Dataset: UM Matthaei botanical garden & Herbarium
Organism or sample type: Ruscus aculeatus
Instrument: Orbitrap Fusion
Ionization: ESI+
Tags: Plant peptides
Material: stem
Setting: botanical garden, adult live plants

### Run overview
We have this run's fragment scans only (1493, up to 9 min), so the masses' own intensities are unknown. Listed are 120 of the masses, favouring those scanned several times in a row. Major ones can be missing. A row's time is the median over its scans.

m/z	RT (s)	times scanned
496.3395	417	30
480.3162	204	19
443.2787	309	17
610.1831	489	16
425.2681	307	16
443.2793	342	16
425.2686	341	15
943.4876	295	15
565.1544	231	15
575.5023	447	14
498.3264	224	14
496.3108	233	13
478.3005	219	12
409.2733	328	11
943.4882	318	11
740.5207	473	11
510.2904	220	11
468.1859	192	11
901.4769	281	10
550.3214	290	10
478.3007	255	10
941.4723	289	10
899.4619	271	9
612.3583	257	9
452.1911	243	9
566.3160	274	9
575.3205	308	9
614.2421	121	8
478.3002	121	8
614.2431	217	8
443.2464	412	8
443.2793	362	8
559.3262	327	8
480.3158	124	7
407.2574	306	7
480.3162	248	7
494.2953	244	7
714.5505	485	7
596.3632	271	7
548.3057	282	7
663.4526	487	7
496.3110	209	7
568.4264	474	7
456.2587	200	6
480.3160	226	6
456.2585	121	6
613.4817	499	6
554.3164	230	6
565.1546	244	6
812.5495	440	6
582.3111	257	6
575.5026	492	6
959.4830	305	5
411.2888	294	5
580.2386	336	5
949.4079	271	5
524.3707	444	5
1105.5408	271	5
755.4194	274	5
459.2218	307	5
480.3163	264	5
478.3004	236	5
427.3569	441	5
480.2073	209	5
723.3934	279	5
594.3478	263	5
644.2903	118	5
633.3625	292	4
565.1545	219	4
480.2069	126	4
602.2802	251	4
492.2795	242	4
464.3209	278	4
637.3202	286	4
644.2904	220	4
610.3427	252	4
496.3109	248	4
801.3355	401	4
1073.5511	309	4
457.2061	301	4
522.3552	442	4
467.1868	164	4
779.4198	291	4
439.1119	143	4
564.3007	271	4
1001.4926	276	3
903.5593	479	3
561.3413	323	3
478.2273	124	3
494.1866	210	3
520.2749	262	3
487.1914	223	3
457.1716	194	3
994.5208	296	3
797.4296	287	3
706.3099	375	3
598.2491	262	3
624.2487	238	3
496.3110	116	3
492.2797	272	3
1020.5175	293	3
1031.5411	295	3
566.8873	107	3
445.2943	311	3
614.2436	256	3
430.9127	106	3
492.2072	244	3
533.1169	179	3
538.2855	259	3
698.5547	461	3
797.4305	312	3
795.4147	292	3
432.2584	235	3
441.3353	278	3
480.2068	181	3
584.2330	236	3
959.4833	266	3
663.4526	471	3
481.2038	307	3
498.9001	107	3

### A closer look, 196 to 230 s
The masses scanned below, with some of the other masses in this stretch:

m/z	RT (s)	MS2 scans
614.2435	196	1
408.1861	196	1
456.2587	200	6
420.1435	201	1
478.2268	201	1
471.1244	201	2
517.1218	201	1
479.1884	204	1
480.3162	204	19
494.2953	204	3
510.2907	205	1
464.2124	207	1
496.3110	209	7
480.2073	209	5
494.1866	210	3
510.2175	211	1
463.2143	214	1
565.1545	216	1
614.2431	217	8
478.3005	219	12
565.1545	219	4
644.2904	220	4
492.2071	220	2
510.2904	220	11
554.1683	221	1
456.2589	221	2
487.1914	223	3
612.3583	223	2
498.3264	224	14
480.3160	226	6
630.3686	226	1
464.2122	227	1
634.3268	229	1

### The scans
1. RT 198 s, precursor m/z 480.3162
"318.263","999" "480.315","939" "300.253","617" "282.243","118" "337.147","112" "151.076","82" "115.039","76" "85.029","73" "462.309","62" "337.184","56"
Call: C23H46NO9+; most likely C23H45NO9 as [M+H]+. No structure assigned. Estimated probability 0.86. Class: Fatty Acyls.
Fragment ions:
480.315 = precursor
318.263 = C17H36NO4+ (C6H10O5 lost)
300.253 = C17H34NO3+ (C6H12O6 lost)
282.243 = C17H32NO2+ (C6H14O7 lost)
151.076 = C9H11O2+
115.039 = C5H7O3+
85.029 = C4H5O2+

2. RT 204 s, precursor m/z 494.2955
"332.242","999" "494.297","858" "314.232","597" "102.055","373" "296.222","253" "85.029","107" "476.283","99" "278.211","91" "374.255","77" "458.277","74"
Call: Ion formula C23H44NO10+; adduct and structure open. Estimated probability 0.97. Class: Fatty Acyls.
Fragment ions:
494.297 = precursor
476.283 = C23H42NO9+ (H2O lost)
374.255 = C19H36NO6+ (C4H8O4 lost)
332.242 = C17H34NO5+ (C6H10O5 lost)
314.232 = C17H32NO4+ (C6H12O6 lost)
296.222 = C17H30NO3+ (C6H14O7 lost)
102.055 = C4H8NO2+
85.029 = C4H5O2+

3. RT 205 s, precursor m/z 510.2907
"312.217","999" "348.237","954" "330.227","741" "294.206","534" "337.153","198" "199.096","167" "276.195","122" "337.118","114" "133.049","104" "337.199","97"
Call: Ion formula C23H44NO11+; adduct and structure open. Estimated probability 0.99. Class: Fatty Acyls.
Fragment ions:
348.237 = C17H34NO6+ (C6H10O5 lost)
330.227 = C17H32NO5+ (C6H12O6 lost)
312.217 = C17H30NO4+ (C6H14O7 lost)
276.195 = C17H26NO2+
199.096 = C10H15O4+
133.049 = C5H9O4+

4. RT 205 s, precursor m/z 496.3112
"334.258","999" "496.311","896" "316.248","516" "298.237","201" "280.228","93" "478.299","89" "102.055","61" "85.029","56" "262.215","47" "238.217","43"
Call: Ion formula C23H46NO10+; adduct and structure open. Estimated probability 1.00.
Fragment ions:
496.311 = precursor
478.299 = C23H44NO9+ (H2O lost)
334.258 = C17H36NO5+ (C6H10O5 lost)
316.248 = C17H34NO4+ (C6H12O6 lost)
298.237 = C17H32NO3+ (C6H14O7 lost)
238.217 = C15H28NO+
102.055 = C4H8NO2+
85.029 = C4H5O2+

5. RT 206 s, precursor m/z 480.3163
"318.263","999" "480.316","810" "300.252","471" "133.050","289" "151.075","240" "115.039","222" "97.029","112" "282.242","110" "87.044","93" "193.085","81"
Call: Best ion formula, uncertain: C23H46NO9+. Estimated probability 0.51.
Fragment ions:
480.316 = precursor
318.263 = C17H36NO4+ (C6H10O5 lost)
300.252 = C17H34NO3+ (C6H12O6 lost)
282.242 = C17H32NO2+ (C6H14O7 lost)
193.085 = C11H13O3+
151.075 = C9H11O2+
133.050 = C5H9O4+
115.039 = C5H7O3+
97.029 = C5H5O2+
87.044 = C4H7O2+

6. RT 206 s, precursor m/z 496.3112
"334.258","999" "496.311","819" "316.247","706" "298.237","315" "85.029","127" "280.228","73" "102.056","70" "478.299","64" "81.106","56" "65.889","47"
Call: Ion formula C23H46NO10+; adduct and structure open. Estimated probability 1.00.
Fragment ions:
496.311 = precursor
478.299 = C23H44NO9+ (H2O lost)
334.258 = C17H36NO5+ (C6H10O5 lost)
316.247 = C17H34NO4+ (C6H12O6 lost)
298.237 = C17H32NO3+ (C6H14O7 lost)
102.056 = C4H8NO2+
85.029 = C4H5O2+

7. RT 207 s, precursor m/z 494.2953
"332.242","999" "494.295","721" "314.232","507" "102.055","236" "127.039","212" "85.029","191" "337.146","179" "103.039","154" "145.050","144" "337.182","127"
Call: Best ion formula, uncertain: C23H44NO10+. Estimated probability 0.81.
Fragment ions:
494.295 = precursor
332.242 = C17H34NO5+ (C6H10O5 lost)
314.232 = C17H32NO4+ (C6H12O6 lost)
145.050 = C6H9O4+
103.039 = C4H7O3+
102.055 = C4H8NO2+
85.029 = C4H5O2+

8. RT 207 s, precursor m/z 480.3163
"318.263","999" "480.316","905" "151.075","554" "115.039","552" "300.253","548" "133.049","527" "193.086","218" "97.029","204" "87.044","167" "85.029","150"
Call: Best ion formula, uncertain: C23H46NO9+. Estimated probability 0.63.
Fragment ions:
480.316 = precursor
318.263 = C17H36NO4+ (C6H10O5 lost)
300.253 = C17H34NO3+ (C6H12O6 lost)
193.086 = C11H13O3+
151.075 = C9H11O2+
133.049 = C5H9O4+
115.039 = C5H7O3+
97.029 = C5H5O2+
87.044 = C4H7O2+
85.029 = C4H5O2+

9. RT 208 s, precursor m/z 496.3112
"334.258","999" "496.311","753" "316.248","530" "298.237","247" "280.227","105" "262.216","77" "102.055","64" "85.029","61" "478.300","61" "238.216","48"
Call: Ion formula C23H46NO10+; adduct and structure open. Estimated probability 1.00.
Fragment ions:
496.311 = precursor
478.300 = C23H44NO9+ (H2O lost)
334.258 = C17H36NO5+ (C6H10O5 lost)
316.248 = C17H34NO4+ (C6H12O6 lost)
298.237 = C17H32NO3+ (C6H14O7 lost)
262.216 = C17H28NO+
238.216 = C15H28NO+
102.055 = C4H8NO2+
85.029 = C4H5O2+

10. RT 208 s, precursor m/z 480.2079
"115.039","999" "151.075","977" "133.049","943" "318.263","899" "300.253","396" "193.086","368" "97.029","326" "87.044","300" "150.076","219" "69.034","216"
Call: Ion formula C20H34NO12+; adduct and structure open. Estimated probability 0.99.
Fragment ions:
193.086 = C11H13O3+
151.075 = C9H11O2+
150.076 = C5H12NO4+
133.049 = C5H9O4+
115.039 = C5H7O3+
97.029 = C5H5O2+
87.044 = C4H7O2+
69.034 = C4H5O+

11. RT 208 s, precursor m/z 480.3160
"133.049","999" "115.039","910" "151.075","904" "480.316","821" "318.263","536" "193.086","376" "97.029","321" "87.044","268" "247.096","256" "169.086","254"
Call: Best ion formula, uncertain: C23H46NO9+. Estimated probability 0.63.
Fragment ions:
480.316 = precursor
318.263 = C17H36NO4+ (C6H10O5 lost)
247.096 = C14H15O4+
193.086 = C11H13O3+
169.086 = C9H13O3+
151.075 = C9H11O2+
133.049 = C5H9O4+
115.039 = C5H7O3+
97.029 = C5H5O2+
87.044 = C4H7O2+

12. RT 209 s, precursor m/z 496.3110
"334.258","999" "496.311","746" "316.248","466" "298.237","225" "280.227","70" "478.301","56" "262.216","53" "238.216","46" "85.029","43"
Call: C23H46NO10+; most likely C23H45NO10 as [M+H]+. No structure assigned. Estimated probability 0.99.
Fragment ions:
496.311 = precursor
478.301 = C23H44NO9+ (H2O lost)
334.258 = C17H36NO5+ (C6H10O5 lost)
316.248 = C17H34NO4+ (C6H12O6 lost)
298.237 = C17H32NO3+ (C6H14O7 lost)
262.216 = C17H28NO+
238.216 = C15H28NO+
85.029 = C4H5O2+

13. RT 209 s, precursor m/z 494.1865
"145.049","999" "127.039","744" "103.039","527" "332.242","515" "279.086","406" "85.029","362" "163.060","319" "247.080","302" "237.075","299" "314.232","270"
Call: Ion formula C20H32NO13+; adduct and structure open. Estimated probability 0.99.
Fragment ions:
247.080 = C10H15O7+
237.075 = C12H13O5+
163.060 = C6H11O5+
145.049 = C6H9O4+
103.039 = C4H7O3+
85.029 = C4H5O2+

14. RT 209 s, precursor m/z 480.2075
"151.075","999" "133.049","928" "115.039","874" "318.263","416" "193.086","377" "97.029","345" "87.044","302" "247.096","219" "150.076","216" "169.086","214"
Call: Ion formula C20H34NO12+; adduct and structure open. Estimated probability 1.00.
Fragment ions:
247.096 = C14H15O4+
193.086 = C11H13O3+
169.086 = C9H13O3+
151.075 = C9H11O2+
150.076 = C5H12NO4+
133.049 = C5H9O4+
115.039 = C5H7O3+
97.029 = C5H5O2+
87.044 = C4H7O2+

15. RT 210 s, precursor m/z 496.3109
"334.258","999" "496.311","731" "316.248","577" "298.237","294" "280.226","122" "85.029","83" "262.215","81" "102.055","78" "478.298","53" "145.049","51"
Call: Ion formula C23H46NO10+; adduct and structure open. Estimated probability 1.00.
Fragment ions:
496.311 = precursor
334.258 = C17H36NO5+ (C6H10O5 lost)
316.248 = C17H34NO4+ (C6H12O6 lost)
298.237 = C17H32NO3+ (C6H14O7 lost)
262.215 = C17H28NO+
145.049 = C6H9O4+
102.055 = C4H8NO2+
85.029 = C4H5O2+

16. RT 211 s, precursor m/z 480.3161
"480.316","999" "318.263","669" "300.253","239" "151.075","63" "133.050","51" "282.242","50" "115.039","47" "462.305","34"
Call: C23H46NO9+; most likely C23H45NO9 as [M+H]+. No structure assigned. Estimated probability 0.86.
Fragment ions:
480.316 = precursor
462.305 = C23H44NO8+ (H2O lost)
318.263 = C17H36NO4+ (C6H10O5 lost)
300.253 = C17H34NO3+ (C6H12O6 lost)
282.242 = C17H32NO2+ (C6H14O7 lost)
151.075 = C9H11O2+
133.050 = C5H9O4+
115.039 = C5H7O3+

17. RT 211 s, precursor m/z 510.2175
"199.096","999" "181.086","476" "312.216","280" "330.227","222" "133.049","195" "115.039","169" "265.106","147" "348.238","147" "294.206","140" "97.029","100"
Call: Ion formula C21H36NO13+; adduct and structure open. Estimated probability 1.00. Class: Organooxygen compounds.
Fragment ions:
348.238 = C17H34NO6+ (C4H2O7 lost)
330.227 = C17H32NO5+ (C4H4O8 lost)
312.216 = C17H30NO4+ (C4H6O9 lost)
294.206 = C17H28NO3+
265.106 = C14H17O5+
199.096 = C10H15O4+
181.086 = C10H13O3+
133.049 = C5H9O4+
115.039 = C5H7O3+
97.029 = C5H5O2+

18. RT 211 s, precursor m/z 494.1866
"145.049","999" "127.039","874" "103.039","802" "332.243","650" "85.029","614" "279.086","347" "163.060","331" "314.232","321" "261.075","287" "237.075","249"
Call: Ion formula C20H32NO13+; adduct and structure open. Estimated probability 0.99.
Fragment ions:
261.075 = C14H13O5+
237.075 = C12H13O5+
163.060 = C6H11O5+
145.049 = C6H9O4+
103.039 = C4H7O3+
85.029 = C4H5O2+

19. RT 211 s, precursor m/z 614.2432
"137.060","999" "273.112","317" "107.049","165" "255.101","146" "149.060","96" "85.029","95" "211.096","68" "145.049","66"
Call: C28H40NO14+; most likely C28H36O14 as [M+NH4]+. No structure assigned. Estimated probability 0.83.
Fragment ions:
273.112 = C16H17O4+
255.101 = C16H15O3+
211.096 = C11H15O4+
149.060 = C9H9O2+
145.049 = C6H9O4+
137.060 = C8H9O2+
107.049 = C7H7O+
85.029 = C4H5O2+

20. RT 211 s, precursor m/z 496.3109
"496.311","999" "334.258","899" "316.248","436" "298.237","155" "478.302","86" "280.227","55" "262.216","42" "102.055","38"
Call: C23H46NO10+; most likely C23H45NO10 as [M+H]+. No structure assigned. Estimated probability 0.99.
Fragment ions:
496.311 = precursor
478.302 = C23H44NO9+ (H2O lost)
334.258 = C17H36NO5+ (C6H10O5 lost)
316.248 = C17H34NO4+ (C6H12O6 lost)
298.237 = C17H32NO3+ (C6H14O7 lost)
262.216 = C17H28NO+
102.055 = C4H8NO2+

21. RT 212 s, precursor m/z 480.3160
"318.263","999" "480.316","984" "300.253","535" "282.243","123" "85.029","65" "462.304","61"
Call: C23H46NO9+; most likely C23H45NO9 as [M+H]+. No structure assigned. Estimated probability 0.89. Class: Fatty Acyls.
Fragment ions:
480.316 = precursor
318.263 = C17H36NO4+ (C6H10O5 lost)
300.253 = C17H34NO3+ (C6H12O6 lost)
282.243 = C17H32NO2+ (C6H14O7 lost)
85.029 = C4H5O2+

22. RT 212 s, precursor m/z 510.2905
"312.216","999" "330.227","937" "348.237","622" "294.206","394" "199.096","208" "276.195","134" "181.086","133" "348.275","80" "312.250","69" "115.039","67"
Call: Ion formula C23H44NO11+; adduct and structure open. Estimated probability 0.99. Class: Fatty Acyls.
Fragment ions:
348.275 = C18H38NO5+ (C5H6O6 lost)
348.237 = C17H34NO6+ (C6H10O5 lost)
330.227 = C17H32NO5+ (C6H12O6 lost)
312.216 = C17H30NO4+ (C6H14O7 lost)
276.195 = C17H26NO2+
199.096 = C10H15O4+
181.086 = C10H13O3+
115.039 = C5H7O3+

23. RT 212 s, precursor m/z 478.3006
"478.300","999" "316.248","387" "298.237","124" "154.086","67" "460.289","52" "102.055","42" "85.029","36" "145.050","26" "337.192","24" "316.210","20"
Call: Best ion formula, uncertain: C23H44NO9+. Estimated probability 0.90.
Fragment ions:
478.300 = precursor
460.289 = C23H42NO8+ (H2O lost)
316.248 = C17H34NO4+ (C6H10O5 lost)
316.210 = C16H30NO5+ (C7H14O4 lost)
298.237 = C17H32NO3+ (C6H12O6 lost)
154.086 = C8H12NO2+
145.050 = C6H9O4+
102.055 = C4H8NO2+
85.029 = C4H5O2+

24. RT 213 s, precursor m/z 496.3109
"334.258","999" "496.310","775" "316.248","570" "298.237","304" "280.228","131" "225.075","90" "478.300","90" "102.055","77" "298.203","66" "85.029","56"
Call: C23H46NO10+; most likely C23H45NO10 as [M+H]+. No structure assigned. Estimated probability 0.96.
Fragment ions:
496.310 = precursor
478.300 = C23H44NO9+ (H2O lost)
334.258 = C17H36NO5+ (C6H10O5 lost)
316.248 = C17H34NO4+ (C6H12O6 lost)
298.237 = C17H32NO3+ (C6H14O7 lost)
225.075 = C11H13O5+
102.055 = C4H8NO2+
85.029 = C4H5O2+

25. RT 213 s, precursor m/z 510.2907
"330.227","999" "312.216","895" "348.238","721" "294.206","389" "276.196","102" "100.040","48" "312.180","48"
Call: Ion formula C23H44NO11+; adduct and structure open. Estimated probability 0.99.
Fragment ions:
348.238 = C17H34NO6+ (C6H10O5 lost)
330.227 = C17H32NO5+ (C6H12O6 lost)
312.216 = C17H30NO4+ (C6H14O7 lost)
276.196 = C17H26NO2+
100.040 = C4H6NO2+

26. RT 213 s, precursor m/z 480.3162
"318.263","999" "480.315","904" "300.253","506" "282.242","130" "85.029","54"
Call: C23H46NO9+; most likely C23H45NO9 as [M+H]+. No structure assigned. Estimated probability 0.88. Class: Fatty Acyls.
Fragment ions:
480.315 = precursor
318.263 = C17H36NO4+ (C6H10O5 lost)
300.253 = C17H34NO3+ (C6H12O6 lost)
282.242 = C17H32NO2+ (C6H14O7 lost)
85.029 = C4H5O2+

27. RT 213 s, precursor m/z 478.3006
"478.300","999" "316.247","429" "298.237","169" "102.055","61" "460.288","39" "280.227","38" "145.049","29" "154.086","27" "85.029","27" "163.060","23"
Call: Best ion formula, uncertain: C23H44NO9+. Estimated probability 0.90.
Fragment ions:
478.300 = precursor
316.247 = C17H34NO4+ (C6H10O5 lost)
298.237 = C17H32NO3+ (C6H12O6 lost)
280.227 = C17H30NO2+ (C6H14O7 lost)
163.060 = C6H11O5+
154.086 = C8H12NO2+
145.049 = C6H9O4+
102.055 = C4H8NO2+
85.029 = C4H5O2+

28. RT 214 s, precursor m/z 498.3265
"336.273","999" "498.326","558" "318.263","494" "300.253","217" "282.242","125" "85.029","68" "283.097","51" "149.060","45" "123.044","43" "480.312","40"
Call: C23H48NO10+; most likely C23H47NO10 as [M+H]+. No structure assigned. Estimated probability 0.96. Class: Fatty Acyls.
Fragment ions:
498.326 = precursor
336.273 = C17H38NO5+ (C6H10O5 lost)
318.263 = C17H36NO4+ (C6H12O6 lost)
300.253 = C17H34NO3+ (C6H14O7 lost)
149.060 = C9H9O2+
123.044 = C7H7O2+
85.029 = C4H5O2+

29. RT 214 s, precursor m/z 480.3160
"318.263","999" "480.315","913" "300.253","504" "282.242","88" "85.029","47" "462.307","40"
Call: C23H46NO9+; most likely C23H45NO9 as [M+H]+. No structure assigned. Estimated probability 0.88.
Fragment ions:
480.315 = precursor
462.307 = C23H44NO8+ (H2O lost)
318.263 = C17H36NO4+ (C6H10O5 lost)
300.253 = C17H34NO3+ (C6H12O6 lost)
282.242 = C17H32NO2+ (C6H14O7 lost)
85.029 = C4H5O2+

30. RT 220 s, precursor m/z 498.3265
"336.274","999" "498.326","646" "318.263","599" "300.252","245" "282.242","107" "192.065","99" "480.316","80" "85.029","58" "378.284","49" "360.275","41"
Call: C23H48NO10+; most likely C23H47NO10 as [M+H]+. No structure assigned. Estimated probability 0.96.
Fragment ions:
498.326 = precursor
480.316 = C23H46NO9+ (H2O lost)
378.284 = C19H40NO6+ (C4H8O4 lost)
360.275 = C19H38NO5+ (C4H10O5 lost)
336.274 = C17H38NO5+ (C6H10O5 lost)
318.263 = C17H36NO4+ (C6H12O6 lost)
300.252 = C17H34NO3+ (C6H14O7 lost)
192.065 = C10H10NO3+
85.029 = C4H5O2+

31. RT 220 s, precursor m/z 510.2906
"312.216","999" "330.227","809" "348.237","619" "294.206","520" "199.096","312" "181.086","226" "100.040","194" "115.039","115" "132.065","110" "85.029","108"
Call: Ion formula C23H44NO11+; adduct and structure open. Estimated probability 0.99.
Fragment ions:
348.237 = C17H34NO6+ (C6H10O5 lost)
330.227 = C17H32NO5+ (C6H12O6 lost)
312.216 = C17H30NO4+ (C6H14O7 lost)
199.096 = C10H15O4+
181.086 = C10H13O3+
132.065 = C5H10NO3+
115.039 = C5H7O3+
100.040 = C4H6NO2+
85.029 = C4H5O2+

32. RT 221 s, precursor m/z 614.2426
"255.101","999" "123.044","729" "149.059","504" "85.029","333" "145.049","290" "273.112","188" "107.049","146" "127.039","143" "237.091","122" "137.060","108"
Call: C28H40NO14+; most likely C28H36O14 as [M+NH4]+. No structure assigned. Estimated probability 0.96.
Fragment ions:
273.112 = C16H17O4+
255.101 = C16H15O3+
237.091 = C16H13O2+
149.059 = C9H9O2+
145.049 = C6H9O4+
137.060 = C8H9O2+
123.044 = C7H7O2+
107.049 = C7H7O+
85.029 = C4H5O2+

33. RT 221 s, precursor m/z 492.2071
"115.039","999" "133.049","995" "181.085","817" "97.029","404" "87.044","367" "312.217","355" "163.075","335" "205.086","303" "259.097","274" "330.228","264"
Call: Ion formula C21H34NO12+; adduct and structure open. Estimated probability 1.00.
Fragment ions:
330.228 = C17H32NO5+ (C4H2O7 lost)
312.217 = C17H30NO4+ (C4H4O8 lost)
259.097 = C15H15O4+
205.086 = C12H13O3+
181.085 = C10H13O3+
163.075 = C10H11O2+
133.049 = C5H9O4+
115.039 = C5H7O3+
97.029 = C5H5O2+
87.044 = C4H7O2+

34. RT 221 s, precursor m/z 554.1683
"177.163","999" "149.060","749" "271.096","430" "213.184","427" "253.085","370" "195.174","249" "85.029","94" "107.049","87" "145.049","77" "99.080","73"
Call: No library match. Tentative formulas, best first: C25H32NO11S+, score 0.74. The first would be C25H28O11S as [M+NH4]+. If C25H32NO11S+: assigned ions: 271.096 C16H15O4+, 253.085 C16H13O3+, 213.184 C13H25O2+, 195.174 C13H23O+, 177.163 C13H21+, 149.060 C9H9O2+, 145.049 C6H9O4+, 107.049 C7H7O+, 99.080 C6H11O+, 85.029 C4H5O2+.

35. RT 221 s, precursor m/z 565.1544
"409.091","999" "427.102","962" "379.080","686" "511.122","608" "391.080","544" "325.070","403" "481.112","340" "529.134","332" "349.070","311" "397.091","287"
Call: Putatively Isoschaftoside (C26H28O14, [M+H]+): O=c1cc(-c2ccc(O)cc2)oc2c(C3OC(CO)C(O)C(O)C3O)c(O)c(C3OCC(O)C(O)C3O)c(O)c12.
Fragment ions:
529.134 = C26H25O12+ (2 H2O lost)
511.122 = C26H23O11+ (3 H2O lost)
481.112 = C25H21O10+
427.102 = C22H19O9+ (C4H10O5 lost)
397.091 = C21H17O8+ (C5H12O6 lost)
325.070 = C18H13O6+

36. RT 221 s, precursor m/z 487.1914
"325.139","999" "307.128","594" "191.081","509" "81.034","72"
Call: Ion formula C21H31N2O11+; adduct and structure open. Estimated probability 0.94.
Fragment ions:
325.139 = C15H21N2O6+ (C6H10O5 lost)
307.128 = C15H19N2O5+ (C6H12O6 lost)
191.081 = C10H11N2O2+
81.034 = C5H5O+

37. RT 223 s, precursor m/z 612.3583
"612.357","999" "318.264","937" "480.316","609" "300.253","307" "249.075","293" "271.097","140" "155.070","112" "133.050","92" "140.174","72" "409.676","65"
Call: Best ion formula, uncertain: C28H54NO13+. Estimated probability 0.83.
Fragment ions:
612.357 = precursor
480.316 = C23H46NO9+ (C5H8O4 lost)
318.264 = C17H36NO4+
300.253 = C17H34NO3+
271.097 = C16H15O4+
249.075 = C13H13O5+
155.070 = C8H11O3+
133.050 = C5H9O4+

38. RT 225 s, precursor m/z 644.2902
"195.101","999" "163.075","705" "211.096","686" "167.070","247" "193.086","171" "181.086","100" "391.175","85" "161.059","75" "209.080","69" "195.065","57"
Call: C30H46NO14+; most likely C30H42O14 as [M+NH4]+. No structure assigned. Estimated probability 0.99.
Fragment ions:
391.175 = C21H27O7+
211.096 = C11H15O4+
209.080 = C11H13O4+
195.101 = C11H15O3+
195.065 = C10H11O4+
193.086 = C11H13O3+
181.086 = C10H13O3+
167.070 = C9H11O3+
163.075 = C10H11O2+
161.059 = C10H9O2+

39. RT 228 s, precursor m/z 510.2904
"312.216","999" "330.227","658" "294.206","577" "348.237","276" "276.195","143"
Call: Ion formula C23H44NO11+; adduct and structure open. Estimated probability 0.99. Class: Fatty Acyls.
Fragment ions:
348.237 = C17H34NO6+ (C6H10O5 lost)
330.227 = C17H32NO5+ (C6H12O6 lost)
312.216 = C17H30NO4+ (C6H14O7 lost)
276.195 = C17H26NO2+

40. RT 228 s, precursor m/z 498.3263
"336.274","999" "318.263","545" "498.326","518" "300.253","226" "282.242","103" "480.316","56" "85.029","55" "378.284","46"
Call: Ion formula C23H48NO10+; adduct and structure open. Estimated probability 0.98.
Fragment ions:
498.326 = precursor
480.316 = C23H46NO9+ (H2O lost)
378.284 = C19H40NO6+ (C4H8O4 lost)
336.274 = C17H38NO5+ (C6H10O5 lost)
318.263 = C17H36NO4+ (C6H12O6 lost)
300.253 = C17H34NO3+ (C6H14O7 lost)
85.029 = C4H5O2+

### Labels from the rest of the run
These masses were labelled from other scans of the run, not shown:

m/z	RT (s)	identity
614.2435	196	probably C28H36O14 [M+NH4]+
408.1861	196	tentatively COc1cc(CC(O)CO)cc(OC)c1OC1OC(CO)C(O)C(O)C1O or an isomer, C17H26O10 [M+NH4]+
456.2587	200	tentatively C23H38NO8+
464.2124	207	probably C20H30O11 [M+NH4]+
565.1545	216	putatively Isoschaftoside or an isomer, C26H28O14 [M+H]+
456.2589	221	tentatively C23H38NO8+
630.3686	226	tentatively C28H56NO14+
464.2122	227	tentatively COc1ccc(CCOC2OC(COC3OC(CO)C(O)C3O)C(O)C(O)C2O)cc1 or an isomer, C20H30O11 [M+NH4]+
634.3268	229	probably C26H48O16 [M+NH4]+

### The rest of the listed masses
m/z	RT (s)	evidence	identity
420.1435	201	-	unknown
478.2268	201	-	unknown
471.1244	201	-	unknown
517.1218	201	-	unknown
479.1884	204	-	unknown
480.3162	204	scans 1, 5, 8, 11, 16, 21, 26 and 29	probably C23H45NO9 [M+H]+
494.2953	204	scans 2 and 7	C23H44NO10+
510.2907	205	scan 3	C23H44NO11+
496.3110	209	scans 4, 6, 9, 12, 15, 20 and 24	probably C23H45NO10 [M+H]+
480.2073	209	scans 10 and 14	C20H34NO12+
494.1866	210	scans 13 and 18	C20H32NO13+
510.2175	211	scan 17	C21H36NO13+
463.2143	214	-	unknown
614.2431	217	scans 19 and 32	probably C28H36O14 [M+NH4]+
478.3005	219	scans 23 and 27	tentatively C23H44NO9+
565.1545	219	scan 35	putatively Isoschaftoside, C26H28O14 [M+H]+
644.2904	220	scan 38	probably C30H42O14 [M+NH4]+
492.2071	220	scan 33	C21H34NO12+
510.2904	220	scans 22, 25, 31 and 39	C23H44NO11+
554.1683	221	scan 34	unknown
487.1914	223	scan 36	C21H31N2O11+
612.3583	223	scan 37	tentatively C28H54NO13+
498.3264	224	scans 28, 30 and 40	probably C23H47NO10 [M+H]+
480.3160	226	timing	probably [M+H-H2O]+ of the molecule that gives 498.3264 (C23H47NO10)

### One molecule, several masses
- At 224 s, 2 masses probably come from one molecule, C23H47NO10: 498.3264 [M+H]+ and 480.3160 [M+H-H2O]+.